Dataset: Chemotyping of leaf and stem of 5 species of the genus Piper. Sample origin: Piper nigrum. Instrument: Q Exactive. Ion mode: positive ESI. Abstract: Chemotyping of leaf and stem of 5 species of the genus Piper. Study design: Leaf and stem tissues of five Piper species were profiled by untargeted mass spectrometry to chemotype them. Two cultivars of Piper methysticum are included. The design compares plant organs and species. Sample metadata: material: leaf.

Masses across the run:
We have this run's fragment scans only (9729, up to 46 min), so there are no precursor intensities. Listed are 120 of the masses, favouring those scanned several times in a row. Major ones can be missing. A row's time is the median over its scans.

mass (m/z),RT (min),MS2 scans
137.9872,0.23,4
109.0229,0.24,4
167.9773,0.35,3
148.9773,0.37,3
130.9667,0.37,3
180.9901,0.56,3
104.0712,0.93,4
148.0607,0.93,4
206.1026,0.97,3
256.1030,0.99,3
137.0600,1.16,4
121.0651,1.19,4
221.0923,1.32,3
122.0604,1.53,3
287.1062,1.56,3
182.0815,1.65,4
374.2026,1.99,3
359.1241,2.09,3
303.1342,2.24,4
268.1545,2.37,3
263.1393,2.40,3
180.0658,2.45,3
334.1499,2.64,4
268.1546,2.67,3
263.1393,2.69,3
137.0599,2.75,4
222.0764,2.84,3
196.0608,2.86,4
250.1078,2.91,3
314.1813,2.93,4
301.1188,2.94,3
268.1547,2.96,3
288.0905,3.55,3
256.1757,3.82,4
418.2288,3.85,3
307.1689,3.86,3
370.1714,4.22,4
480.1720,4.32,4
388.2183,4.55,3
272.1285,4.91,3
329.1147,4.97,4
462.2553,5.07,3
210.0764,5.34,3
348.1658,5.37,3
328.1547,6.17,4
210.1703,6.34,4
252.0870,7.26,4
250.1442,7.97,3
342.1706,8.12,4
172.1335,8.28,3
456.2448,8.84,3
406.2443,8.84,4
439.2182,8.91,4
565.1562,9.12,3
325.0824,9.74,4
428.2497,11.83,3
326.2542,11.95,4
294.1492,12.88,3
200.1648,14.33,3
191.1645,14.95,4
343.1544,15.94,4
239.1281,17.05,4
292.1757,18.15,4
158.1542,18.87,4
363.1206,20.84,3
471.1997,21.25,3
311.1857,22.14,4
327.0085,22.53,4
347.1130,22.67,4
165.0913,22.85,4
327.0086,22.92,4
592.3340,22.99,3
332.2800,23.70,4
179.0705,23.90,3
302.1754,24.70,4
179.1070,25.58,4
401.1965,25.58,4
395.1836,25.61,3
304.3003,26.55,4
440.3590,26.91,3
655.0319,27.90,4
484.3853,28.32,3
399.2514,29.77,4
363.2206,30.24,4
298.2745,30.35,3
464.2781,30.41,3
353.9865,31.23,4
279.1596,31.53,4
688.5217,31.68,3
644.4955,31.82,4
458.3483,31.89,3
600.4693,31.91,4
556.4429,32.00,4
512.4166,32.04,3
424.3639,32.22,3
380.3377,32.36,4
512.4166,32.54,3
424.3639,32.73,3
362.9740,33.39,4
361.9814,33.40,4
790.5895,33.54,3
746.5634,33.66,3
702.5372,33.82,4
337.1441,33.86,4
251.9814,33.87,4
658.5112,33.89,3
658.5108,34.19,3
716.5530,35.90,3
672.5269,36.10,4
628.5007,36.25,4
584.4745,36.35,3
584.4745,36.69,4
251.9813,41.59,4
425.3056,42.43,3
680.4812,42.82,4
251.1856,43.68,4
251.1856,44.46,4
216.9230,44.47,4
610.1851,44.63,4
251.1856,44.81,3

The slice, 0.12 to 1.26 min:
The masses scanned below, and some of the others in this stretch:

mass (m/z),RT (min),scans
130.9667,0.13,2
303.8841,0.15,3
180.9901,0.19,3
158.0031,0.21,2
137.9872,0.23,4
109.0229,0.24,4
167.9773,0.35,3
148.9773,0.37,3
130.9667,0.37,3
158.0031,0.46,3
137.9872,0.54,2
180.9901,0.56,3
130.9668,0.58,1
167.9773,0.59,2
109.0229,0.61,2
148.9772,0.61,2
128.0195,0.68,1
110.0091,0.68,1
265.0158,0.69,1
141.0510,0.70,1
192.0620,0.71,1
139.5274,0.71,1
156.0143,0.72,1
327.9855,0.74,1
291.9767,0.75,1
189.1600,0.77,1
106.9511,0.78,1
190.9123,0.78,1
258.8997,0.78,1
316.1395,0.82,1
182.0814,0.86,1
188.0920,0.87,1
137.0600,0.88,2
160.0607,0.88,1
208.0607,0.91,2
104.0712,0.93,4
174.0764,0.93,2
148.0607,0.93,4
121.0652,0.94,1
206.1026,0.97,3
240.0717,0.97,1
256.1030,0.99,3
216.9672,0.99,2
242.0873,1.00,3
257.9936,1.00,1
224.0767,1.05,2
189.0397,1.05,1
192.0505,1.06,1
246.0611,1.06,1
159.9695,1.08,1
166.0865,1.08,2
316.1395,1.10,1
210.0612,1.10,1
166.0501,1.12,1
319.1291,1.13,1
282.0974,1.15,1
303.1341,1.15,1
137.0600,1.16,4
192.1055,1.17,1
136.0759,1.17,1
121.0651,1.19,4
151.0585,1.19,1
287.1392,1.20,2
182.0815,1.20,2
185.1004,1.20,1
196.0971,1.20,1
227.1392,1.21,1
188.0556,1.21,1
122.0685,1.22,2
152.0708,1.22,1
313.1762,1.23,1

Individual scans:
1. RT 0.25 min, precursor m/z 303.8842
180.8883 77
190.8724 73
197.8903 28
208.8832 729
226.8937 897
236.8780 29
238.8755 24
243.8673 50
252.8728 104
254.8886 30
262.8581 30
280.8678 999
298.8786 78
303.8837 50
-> Reads as inorganic or metal-containing ion.

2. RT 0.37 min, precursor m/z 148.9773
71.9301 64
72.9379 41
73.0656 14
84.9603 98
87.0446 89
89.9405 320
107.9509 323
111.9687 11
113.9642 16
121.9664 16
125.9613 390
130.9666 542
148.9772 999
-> Probably not a sample metabolite as such: iron adduct ion, FeC2H7NO3+.

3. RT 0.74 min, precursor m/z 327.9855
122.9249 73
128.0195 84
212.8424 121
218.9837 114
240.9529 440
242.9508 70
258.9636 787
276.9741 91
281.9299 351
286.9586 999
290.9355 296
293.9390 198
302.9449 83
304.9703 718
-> Reads as inorganic or metal-containing ion.

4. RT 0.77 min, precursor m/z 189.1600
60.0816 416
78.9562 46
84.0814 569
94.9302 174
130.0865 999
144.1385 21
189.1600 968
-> Composition C9H21N2O2+; not identified further. Class: Carboxylic acids and derivatives.
Annotated peaks: 60.0816 = C3H10N+ | 84.0814 = C5H10N+ | 130.0865 = C6H12NO2+ loss of C3H9N | 189.1600 = C9H21N2O2+ (precursor)

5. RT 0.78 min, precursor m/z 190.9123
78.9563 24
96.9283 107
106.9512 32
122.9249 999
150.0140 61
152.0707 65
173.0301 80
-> Probably not a sample metabolite as such: salt cluster ion, C2H2O4NaK2+.

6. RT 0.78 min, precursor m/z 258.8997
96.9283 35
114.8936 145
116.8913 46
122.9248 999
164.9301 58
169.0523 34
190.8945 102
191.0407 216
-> Reads as inorganic or metal-containing ion.

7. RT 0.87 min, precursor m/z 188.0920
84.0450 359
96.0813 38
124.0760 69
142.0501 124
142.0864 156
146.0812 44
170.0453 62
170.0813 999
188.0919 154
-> Composition C8H14NO4+; not identified further. Class: Carboxylic acids and derivatives.
Annotated peaks: 84.0450 = C4H6NO+ | 124.0760 = C7H10NO+ loss of CH2O2 + H2O | 142.0501 = C6H8NO3+ loss of C2H6O | 142.0864 = C7H12NO2+ loss of CH2O2 | 146.0812 = C6H12NO3+ loss of C2H2O | 170.0813 = C8H12NO3+ loss of H2O | 188.0919 = C8H14NO4+ (precursor)

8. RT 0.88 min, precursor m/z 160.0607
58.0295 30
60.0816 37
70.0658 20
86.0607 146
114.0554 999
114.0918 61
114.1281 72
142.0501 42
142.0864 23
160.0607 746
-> Composition C6H10NO4+; not identified further.
Annotated peaks: 86.0607 = C4H8NO+ loss of C2H2O3 | 114.0554 = C5H8NO2+ loss of CH2O2 | 142.0501 = C6H8NO3+ loss of H2O | 160.0607 = C6H10NO4+ (precursor)

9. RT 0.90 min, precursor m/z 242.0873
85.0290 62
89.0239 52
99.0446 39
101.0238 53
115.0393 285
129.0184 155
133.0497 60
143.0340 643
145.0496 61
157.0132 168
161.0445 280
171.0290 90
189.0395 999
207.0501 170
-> Likely formula C7H12O8 ([M+NH4]+, ion C7H16NO8+).
Structure candidates for C7H12O8 [M+NH4]+, most likely first: 2,3,5-trihydroxy-4-methoxyhexanedioic acid, COC(C(O)C(=O)O)C(O)C(O)C(=O)O: 0.07 | 3,4,5,6-tetrahydroxy-4-methoxyoxane-2-carboxylic acid, COC1(O)C(O)C(O)OC(C(=O)O)C1O: 0.04 | 3,4,5,6-tetrahydroxy-3-methoxyoxane-2-carboxylic acid, COC1(O)C(C(=O)O)OC(O)C(O)C1O: 0.04 | 2,3,4-trihydroxy-5-methoxyhexanedioic acid, COC(C(=O)O)C(O)C(O)C(O)C(=O)O (in silico): 0.03 | other: 0.82
Annotated peaks: 85.0290 = C4H5O2+ | 89.0239 = C3H5O3+ | 101.0238 = C4H5O3+ | 115.0393 = C5H7O3+ | 129.0184 = C5H5O4+ | 133.0497 = C5H9O4+ | 143.0340 = C6H7O4+ | 145.0496 = C6H9O4+ | 157.0132 = C6H5O5+ | 161.0445 = C6H9O5+ | 171.0290 = C7H7O5+ | 189.0395 = C7H9O6+ loss of 2 H2O + NH3 | 207.0501 = C7H11O7+ loss of H2O + NH3

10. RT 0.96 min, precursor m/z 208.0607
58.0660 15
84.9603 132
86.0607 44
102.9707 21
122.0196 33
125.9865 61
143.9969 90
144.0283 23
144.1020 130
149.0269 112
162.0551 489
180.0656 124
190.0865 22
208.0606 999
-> Best ion formula, uncertain: C10H10NO4+.
Annotated peaks: 162.0551 = C9H8NO2+ loss of CH2O2 | 180.0656 = C9H10NO3+ loss of CO | 208.0606 = C10H10NO4+ (precursor)

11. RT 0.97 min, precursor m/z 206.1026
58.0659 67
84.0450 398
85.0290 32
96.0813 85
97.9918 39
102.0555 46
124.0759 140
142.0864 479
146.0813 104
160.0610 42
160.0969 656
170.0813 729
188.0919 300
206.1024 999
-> Likely formula C8H15NO5 ([M+H]+, ion C8H16NO5+). Class: Carboxylic acids and derivatives.
Annotated peaks: 58.0659 = C3H8N+ | 84.0450 = C4H6NO+ | 85.0290 = C4H5O2+ | 96.0813 = C6H10N+ | 102.0555 = C4H8NO2+ | 124.0759 = C7H10NO+ | 142.0864 = C7H12NO2+ loss of CH2O2 + H2O | 146.0813 = C6H12NO3+ loss of C2H4O2 | 160.0610 = C6H10NO4+ loss of C2H6O | 160.0969 = C7H14NO3+ loss of CH2O2 | 170.0813 = C8H12NO3+ loss of 2 H2O | 188.0919 = C8H14NO4+ loss of H2O | 206.1024 = C8H16NO5+ (precursor)

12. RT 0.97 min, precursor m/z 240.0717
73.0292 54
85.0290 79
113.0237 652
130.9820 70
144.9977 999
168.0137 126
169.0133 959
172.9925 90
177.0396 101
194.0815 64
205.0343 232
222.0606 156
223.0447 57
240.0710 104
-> Likely formula C7H10O8 ([M+NH4]+, ion C7H14NO8+).
Annotated peaks: 73.0292 = C3H5O2+ | 85.0290 = C4H5O2+ | 113.0237 = C5H5O3+ | 168.0137 = C3H6NO7+ loss of C4H8O | 169.0133 = C7H5O5+ | 177.0396 = C6H9O6+ loss of CH5NO2 | 205.0343 = C7H9O7+ loss of H2O + NH3 | 222.0606 = C7H12NO7+ loss of H2O | 223.0447 = C7H11O8+ loss of NH3 | 240.0710 = C7H14NO8+ (precursor)

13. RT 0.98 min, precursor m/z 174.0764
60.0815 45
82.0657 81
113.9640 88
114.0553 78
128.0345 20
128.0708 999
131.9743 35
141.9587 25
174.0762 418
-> Likely formula C7H11NO4 ([M+H]+, ion C7H12NO4+). Class: Carboxylic acids and derivatives.
Annotated peaks: 60.0815 = C3H10N+ | 82.0657 = C5H8N+ loss of C2H4O4 | 114.0553 = C5H8NO2+ loss of C2H4O2 | 128.0708 = C6H10NO2+ loss of CH2O2 | 174.0762 = C7H12NO4+ (precursor)

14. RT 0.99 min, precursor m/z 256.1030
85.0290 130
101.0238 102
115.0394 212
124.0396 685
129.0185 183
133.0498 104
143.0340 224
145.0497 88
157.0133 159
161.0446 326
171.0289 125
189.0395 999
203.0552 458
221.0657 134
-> Composition C8H18NO8+; not identified further.
Annotated peaks: 85.0290 = C4H5O2+ | 101.0238 = C4H5O3+ | 115.0394 = C5H7O3+ | 129.0185 = C5H5O4+ | 133.0498 = C5H9O4+ | 143.0340 = C6H7O4+ | 145.0497 = C6H9O4+ | 157.0133 = C6H5O5+ | 161.0446 = C6H9O5+ | 171.0289 = C7H7O5+ | 189.0395 = C7H9O6+ | 203.0552 = C8H11O6+ loss of 2 H2O + NH3 | 221.0657 = C8H13O7+ loss of H2O + NH3

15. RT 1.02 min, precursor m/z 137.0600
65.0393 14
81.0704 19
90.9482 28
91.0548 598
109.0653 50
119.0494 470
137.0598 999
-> Composition C8H9O2+; not identified further. Possibly formed in the source.
Annotated peaks: 91.0548 = C7H7+ loss of CH2O2 | 109.0653 = C7H9O+ loss of CO | 119.0494 = C8H7O+ loss of H2O | 137.0598 = C8H9O2+ (precursor)

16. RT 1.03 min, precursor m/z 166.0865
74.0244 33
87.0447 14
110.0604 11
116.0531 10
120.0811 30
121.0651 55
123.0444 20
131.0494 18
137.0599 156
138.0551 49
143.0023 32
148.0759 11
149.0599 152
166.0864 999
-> Composition C9H12NO2+; not identified further.
Annotated peaks: 74.0244 = C2H4NO2+ loss of C7H8 | 87.0447 = C4H7O2+ loss of C5H5N | 110.0604 = C6H8NO+ loss of C3H4O | 120.0811 = C8H10N+ loss of CH2O2 | 121.0651 = C8H9O+ loss of CH3NO | 123.0444 = C7H7O2+ loss of C2H5N | 131.0494 = C9H7O+ loss of H2O + NH3 | 137.0599 = C8H9O2+ loss of CH3N | 138.0551 = C7H8NO2+ loss of C2H4 | 148.0759 = C9H10NO+ loss of H2O | 149.0599 = C9H9O2+ loss of NH3 | 166.0864 = C9H12NO2+ (precursor)

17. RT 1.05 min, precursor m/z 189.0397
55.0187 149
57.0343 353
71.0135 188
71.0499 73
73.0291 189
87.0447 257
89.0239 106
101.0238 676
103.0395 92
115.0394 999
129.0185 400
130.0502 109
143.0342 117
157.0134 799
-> Appears at about the same time as scan 9, and the two masses fit one molecule, C7H12O8, as [M+NH4]+ there and [M+H-2H2O]+ here. The ion is then C7H9O6+.
Annotated peaks: 55.0187 = C3H3O+ | 57.0343 = C3H5O+ | 71.0135 = C3H3O2+ | 71.0499 = C4H7O+ | 73.0291 = C3H5O2+ | 87.0447 = C4H7O2+ | 89.0239 = C3H5O3+ | 101.0238 = C4H5O3+ loss of C3H4O3 | 103.0395 = C4H7O3+ loss of C3H2O3 | 115.0394 = C5H7O3+ loss of C2H2O3 | 129.0185 = C5H5O4+ loss of C2H4O2 | 143.0342 = C6H7O4+ loss of CH2O2 | 157.0134 = C6H5O5+ loss of CH4O

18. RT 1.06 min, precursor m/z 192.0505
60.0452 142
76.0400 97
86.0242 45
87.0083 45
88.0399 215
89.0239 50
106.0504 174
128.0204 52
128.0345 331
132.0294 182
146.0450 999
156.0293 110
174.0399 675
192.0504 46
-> Likely formula C6H9NO6 ([M+H]+, ion C6H10NO6+). Class: Carboxylic acids and derivatives.
Structure candidates for C6H9NO6 [M+H]+, most likely first: 2-amino-3-(2-carboxyacetyl)oxypropanoic acid, NC(COC(=O)CC(=O)O)C(=O)O: 0.23 | O=C(O)CC(=O)NC(CO)C(=O)O (in silico): 0.09 | other: 0.68
Annotated peaks: 60.0452 = C2H6NO+ | 76.0400 = C2H6NO2+ | 86.0242 = C3H4NO2+ | 87.0083 = C3H3O3+ | 88.0399 = C3H6NO2+ | 89.0239 = C3H5O3+ | 106.0504 = C3H8NO3+ loss of C3H2O3 | 128.0345 = C5H6NO3+ loss of CH2O2 + H2O | 132.0294 = C4H6NO4+ loss of C2H4O2 | 146.0450 = C5H8NO4+ loss of CH2O2 | 156.0293 = C6H6NO4+ loss of 2 H2O | 174.0399 = C6H8NO5+ loss of H2O | 192.0504 = C6H10NO6+ (precursor)

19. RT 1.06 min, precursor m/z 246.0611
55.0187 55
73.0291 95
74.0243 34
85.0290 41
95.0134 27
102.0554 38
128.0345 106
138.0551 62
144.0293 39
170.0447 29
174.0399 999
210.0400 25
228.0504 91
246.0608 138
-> Composition C9H12NO7+; not identified further.
Annotated peaks: 55.0187 = C3H3O+ | 73.0291 = C3H5O2+ | 85.0290 = C4H5O2+ | 128.0345 = C5H6NO3+ | 138.0551 = C7H8NO2+ | 174.0399 = C6H8NO5+ loss of C3H4O2 | 228.0504 = C9H10NO6+ loss of H2O | 246.0608 = C9H12NO7+ (precursor)

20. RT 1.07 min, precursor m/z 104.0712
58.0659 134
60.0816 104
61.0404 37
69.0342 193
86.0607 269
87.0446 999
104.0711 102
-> [M+H]+ of gamma-Aminobutyric acid (C4H9NO2); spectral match. NCCCC(=O)O Could also be 3-aminoisobutanoic acid (CC(CN)C(=O)O). Class: Carboxylic acids and derivatives.
Annotated peaks: 60.0816 = C3H10N+ loss of CO2 | 69.0342 = C4H5O+ loss of H2O + NH3 | 86.0607 = C4H8NO+ loss of H2O | 87.0446 = C4H7O2+ loss of NH3 | 104.0711 = C4H10NO2+ (precursor)

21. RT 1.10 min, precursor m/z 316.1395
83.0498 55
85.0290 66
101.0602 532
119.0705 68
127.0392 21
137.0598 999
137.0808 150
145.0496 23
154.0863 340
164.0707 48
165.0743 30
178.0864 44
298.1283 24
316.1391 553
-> Composition C14H22NO7+; not identified further.
Annotated peaks: 83.0498 = C5H7O+ | 85.0290 = C4H5O2+ | 101.0602 = C5H9O2+ | 119.0705 = C5H11O3+ | 137.0598 = C8H9O2+ | 137.0808 = C5H13O4+ | 154.0863 = C8H12NO2+ | 164.0707 = C9H10NO2+ | 178.0864 = C10H12NO2+ | 316.1391 = C14H22NO7+ (precursor)

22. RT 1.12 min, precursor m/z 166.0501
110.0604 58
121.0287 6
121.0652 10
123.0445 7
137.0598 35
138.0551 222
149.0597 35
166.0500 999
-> Composition C8H8NO3+; not identified further.
Annotated peaks: 110.0604 = C6H8NO+ loss of C2O2 | 138.0551 = C7H8NO2+ loss of CO | 166.0500 = C8H8NO3+ (precursor)

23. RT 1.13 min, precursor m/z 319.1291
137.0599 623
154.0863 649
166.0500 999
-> Best ion formula, uncertain: C16H19N2O5+.
Structure candidates for C16H18N2O5 [M+H]+, most likely first: O=C(CCNC(=O)c1ccco1)NCCc1ccc(O)c(O)c1: 0.13 | other: 0.87
Annotated peaks: 137.0599 = C8H9O2+ | 154.0863 = C8H12NO2+ | 166.0500 = C8H8NO3+

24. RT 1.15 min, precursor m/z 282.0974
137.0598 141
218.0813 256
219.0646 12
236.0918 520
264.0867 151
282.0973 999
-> Likely formula C13H15NO6 ([M+H]+, ion C13H16NO6+).
Structure candidates for C13H15NO6 [M+H]+, most likely first: O=C(O)CCC(=NCCc1ccc(O)c(O)c1)C(=O)O (in silico): 0.09 | O=C(O)C(Cc1ccc(O)c(O)c1)N1CC(O)CC1=O: 0.08 | O=C(CCC(=O)C(=O)O)NCCc1ccc(O)c(O)c1 (in silico): 0.04 | C=CC1=C(C=CO)C(=O)N(C(CCC(=O)O)C(=O)O)C1: 0.03 | other: 0.76
Annotated peaks: 137.0598 = C8H9O2+ | 218.0813 = C12H12NO3+ loss of CH2O2 + H2O | 236.0918 = C12H14NO4+ loss of CH2O2 | 264.0867 = C13H14NO5+ loss of H2O | 282.0973 = C13H16NO6+ (precursor)

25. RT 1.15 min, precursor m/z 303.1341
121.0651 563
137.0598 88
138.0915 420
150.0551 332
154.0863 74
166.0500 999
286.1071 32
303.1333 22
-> Likely formula C16H18N2O4 ([M+H]+, ion C16H19N2O4+).
Annotated peaks: 121.0651 = C8H9O+ | 137.0598 = C8H9O2+ | 138.0915 = C8H12NO+ | 150.0551 = C8H8NO2+ | 154.0863 = C8H12NO2+ | 166.0500 = C8H8NO3+ | 303.1333 = C16H19N2O4+ (precursor)

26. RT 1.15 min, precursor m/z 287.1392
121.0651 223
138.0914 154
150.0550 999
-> Likely formula C16H18N2O3 ([M+H]+, ion C16H19N2O3+).
Annotated peaks: 121.0651 = C8H9O+ | 138.0914 = C8H12NO+ | 150.0550 = C8H8NO2+

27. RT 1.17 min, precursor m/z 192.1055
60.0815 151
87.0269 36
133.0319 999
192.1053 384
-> Composition C8H18NO2S+; not identified further.
Structure candidates for C8H18NO2S [M]+, most likely first: [(1S)-1-carboxy-3-methylsulfanylpropyl]-trimethylazanium, CSCCC(C(=O)O)[N+](C)(C)C: 0.48 | other: 0.52
Annotated peaks: 60.0815 = C3H10N+ | 133.0319 = C5H9O2S+ loss of C3H9N | 192.1053 = C8H18NO2S+ (precursor)

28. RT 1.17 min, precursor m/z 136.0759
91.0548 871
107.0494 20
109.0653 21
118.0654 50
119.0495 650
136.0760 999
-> Composition C8H10NO+; not identified further. Possibly formed in the source.
Annotated peaks: 91.0548 = C7H7+ loss of CH3NO | 118.0654 = C8H8N+ loss of H2O | 119.0495 = C8H7O+ loss of NH3 | 136.0760 = C8H10NO+ (precursor)

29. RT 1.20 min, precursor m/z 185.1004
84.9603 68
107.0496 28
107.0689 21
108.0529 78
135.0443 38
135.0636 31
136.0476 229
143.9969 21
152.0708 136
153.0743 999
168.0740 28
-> Composition C9H14NO3+; not identified further. The selected precursor is its M+1 isotope peak.

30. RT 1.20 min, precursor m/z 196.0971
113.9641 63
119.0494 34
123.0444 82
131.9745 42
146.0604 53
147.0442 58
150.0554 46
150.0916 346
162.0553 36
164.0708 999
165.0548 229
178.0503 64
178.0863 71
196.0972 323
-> Likely formula C10H13NO3 ([M+H]+, ion C10H14NO3+).
Annotated peaks: 123.0444 = C7H7O2+ loss of C3H7NO | 146.0604 = C9H8NO+ | 147.0442 = C9H7O2+ | 150.0554 = C8H8NO2+ loss of C2H6O | 150.0916 = C9H12NO+ loss of CH2O2 | 164.0708 = C9H10NO2+ loss of CH4O | 165.0548 = C9H9O3+ loss of CH5N | 178.0863 = C10H12NO2+ loss of H2O | 196.0972 = C10H14NO3+ (precursor)

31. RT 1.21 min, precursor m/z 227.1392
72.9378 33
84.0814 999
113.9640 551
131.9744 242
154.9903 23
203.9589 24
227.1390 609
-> Best ion formula, uncertain: C11H19N2O3+. Class: Carboxylic acids and derivatives.
Annotated peaks: 84.0814 = C5H10N+ | 227.1390 = C11H19N2O3+ (precursor)

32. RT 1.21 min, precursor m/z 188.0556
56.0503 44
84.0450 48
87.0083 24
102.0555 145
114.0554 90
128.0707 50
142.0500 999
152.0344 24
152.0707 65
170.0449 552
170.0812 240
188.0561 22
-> Composition C7H10NO5+; not identified further. Class: Carboxylic acids and derivatives.
Structure candidates for C7H9NO5 [M+H]+, most likely first: Macpca, O=C(O)CC(=O)NC1(C(=O)O)CC1: 0.25 | other: 0.75
Annotated peaks: 56.0503 = C3H6N+ | 84.0450 = C4H6NO+ | 102.0555 = C4H8NO2+ loss of C3H2O3 | 114.0554 = C5H8NO2+ loss of C2H2O3 | 142.0500 = C6H8NO3+ loss of CH2O2 | 170.0449 = C7H8NO4+ loss of H2O | 188.0561 = C7H10NO5+ (precursor)

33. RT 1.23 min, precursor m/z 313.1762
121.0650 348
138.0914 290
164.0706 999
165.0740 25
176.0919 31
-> Likely formula C15H24N2O5 ([M+H]+, ion C15H25N2O5+).
Annotated peaks: 121.0650 = C8H9O+ | 138.0914 = C8H12NO+ | 164.0706 = C9H10NO2+

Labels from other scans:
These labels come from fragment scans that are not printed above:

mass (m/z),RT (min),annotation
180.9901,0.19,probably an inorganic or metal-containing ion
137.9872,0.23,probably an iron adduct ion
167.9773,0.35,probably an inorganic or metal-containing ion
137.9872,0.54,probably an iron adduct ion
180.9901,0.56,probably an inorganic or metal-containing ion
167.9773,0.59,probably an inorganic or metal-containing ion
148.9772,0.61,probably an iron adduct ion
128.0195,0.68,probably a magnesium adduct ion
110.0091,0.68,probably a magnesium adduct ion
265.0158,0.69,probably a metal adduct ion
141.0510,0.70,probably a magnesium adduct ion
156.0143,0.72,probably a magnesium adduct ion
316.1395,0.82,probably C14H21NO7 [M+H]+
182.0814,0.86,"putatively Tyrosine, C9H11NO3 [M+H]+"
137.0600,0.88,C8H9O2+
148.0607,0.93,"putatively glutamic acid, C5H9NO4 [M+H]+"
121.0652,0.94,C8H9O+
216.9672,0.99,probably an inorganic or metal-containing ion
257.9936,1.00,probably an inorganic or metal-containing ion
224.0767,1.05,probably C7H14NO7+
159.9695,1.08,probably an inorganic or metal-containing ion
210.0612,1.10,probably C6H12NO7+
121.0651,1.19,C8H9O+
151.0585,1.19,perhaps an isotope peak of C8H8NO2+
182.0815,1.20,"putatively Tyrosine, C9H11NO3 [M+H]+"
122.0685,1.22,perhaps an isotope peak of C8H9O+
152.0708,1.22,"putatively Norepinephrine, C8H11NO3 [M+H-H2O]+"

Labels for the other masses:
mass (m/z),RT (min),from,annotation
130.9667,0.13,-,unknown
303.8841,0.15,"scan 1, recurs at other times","probably an inorganic or metal-containing ion (perhaps background, or a peak's tail)"
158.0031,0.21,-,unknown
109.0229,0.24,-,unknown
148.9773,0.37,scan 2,probably an iron adduct ion
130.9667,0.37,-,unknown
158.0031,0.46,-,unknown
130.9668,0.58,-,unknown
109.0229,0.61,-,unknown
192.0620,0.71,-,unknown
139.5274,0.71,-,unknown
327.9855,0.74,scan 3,probably an inorganic or metal-containing ion
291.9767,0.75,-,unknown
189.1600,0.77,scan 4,C9H21N2O2+
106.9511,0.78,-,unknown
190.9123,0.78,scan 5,probably a salt cluster ion
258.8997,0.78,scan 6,probably an inorganic or metal-containing ion
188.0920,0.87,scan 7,C8H14NO4+
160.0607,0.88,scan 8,C6H10NO4+
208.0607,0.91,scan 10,tentatively C10H10NO4+
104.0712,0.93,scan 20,"putatively gamma-Aminobutyric acid or an isomer, C4H9NO2 [M+H]+"
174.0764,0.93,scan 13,probably C7H11NO4 [M+H]+
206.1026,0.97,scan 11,probably C8H15NO5 [M+H]+
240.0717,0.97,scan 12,probably C7H10O8 [M+NH4]+
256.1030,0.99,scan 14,C8H18NO8+
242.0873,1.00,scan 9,probably C7H12O8 [M+NH4]+
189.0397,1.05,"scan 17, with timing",probably [M+H-2H2O]+ of the molecule that gives 242.0873 (C7H12O8)
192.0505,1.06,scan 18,probably C6H9NO6 [M+H]+
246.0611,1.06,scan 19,C9H12NO7+
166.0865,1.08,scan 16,C9H12NO2+
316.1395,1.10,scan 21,C14H22NO7+
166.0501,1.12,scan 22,C8H8NO3+
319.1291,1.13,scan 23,tentatively C16H19N2O5+
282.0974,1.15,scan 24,probably C13H15NO6 [M+H]+
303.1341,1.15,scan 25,probably C16H18N2O4 [M+H]+
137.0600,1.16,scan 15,C8H9O2+
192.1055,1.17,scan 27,C8H18NO2S+
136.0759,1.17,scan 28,C8H10NO+
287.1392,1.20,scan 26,probably C16H18N2O3 [M+H]+
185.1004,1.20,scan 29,perhaps an isotope peak of C9H14NO3+
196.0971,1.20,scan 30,probably C10H13NO3 [M+H]+
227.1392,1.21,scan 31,tentatively C11H19N2O3+
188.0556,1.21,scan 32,C7H10NO5+
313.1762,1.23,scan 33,probably C15H24N2O5 [M+H]+

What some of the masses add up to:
- At 1.00 min, 2 masses probably come from one molecule, C7H12O8: 242.0873 [M+NH4]+ and 189.0397 [M+H-2H2O]+.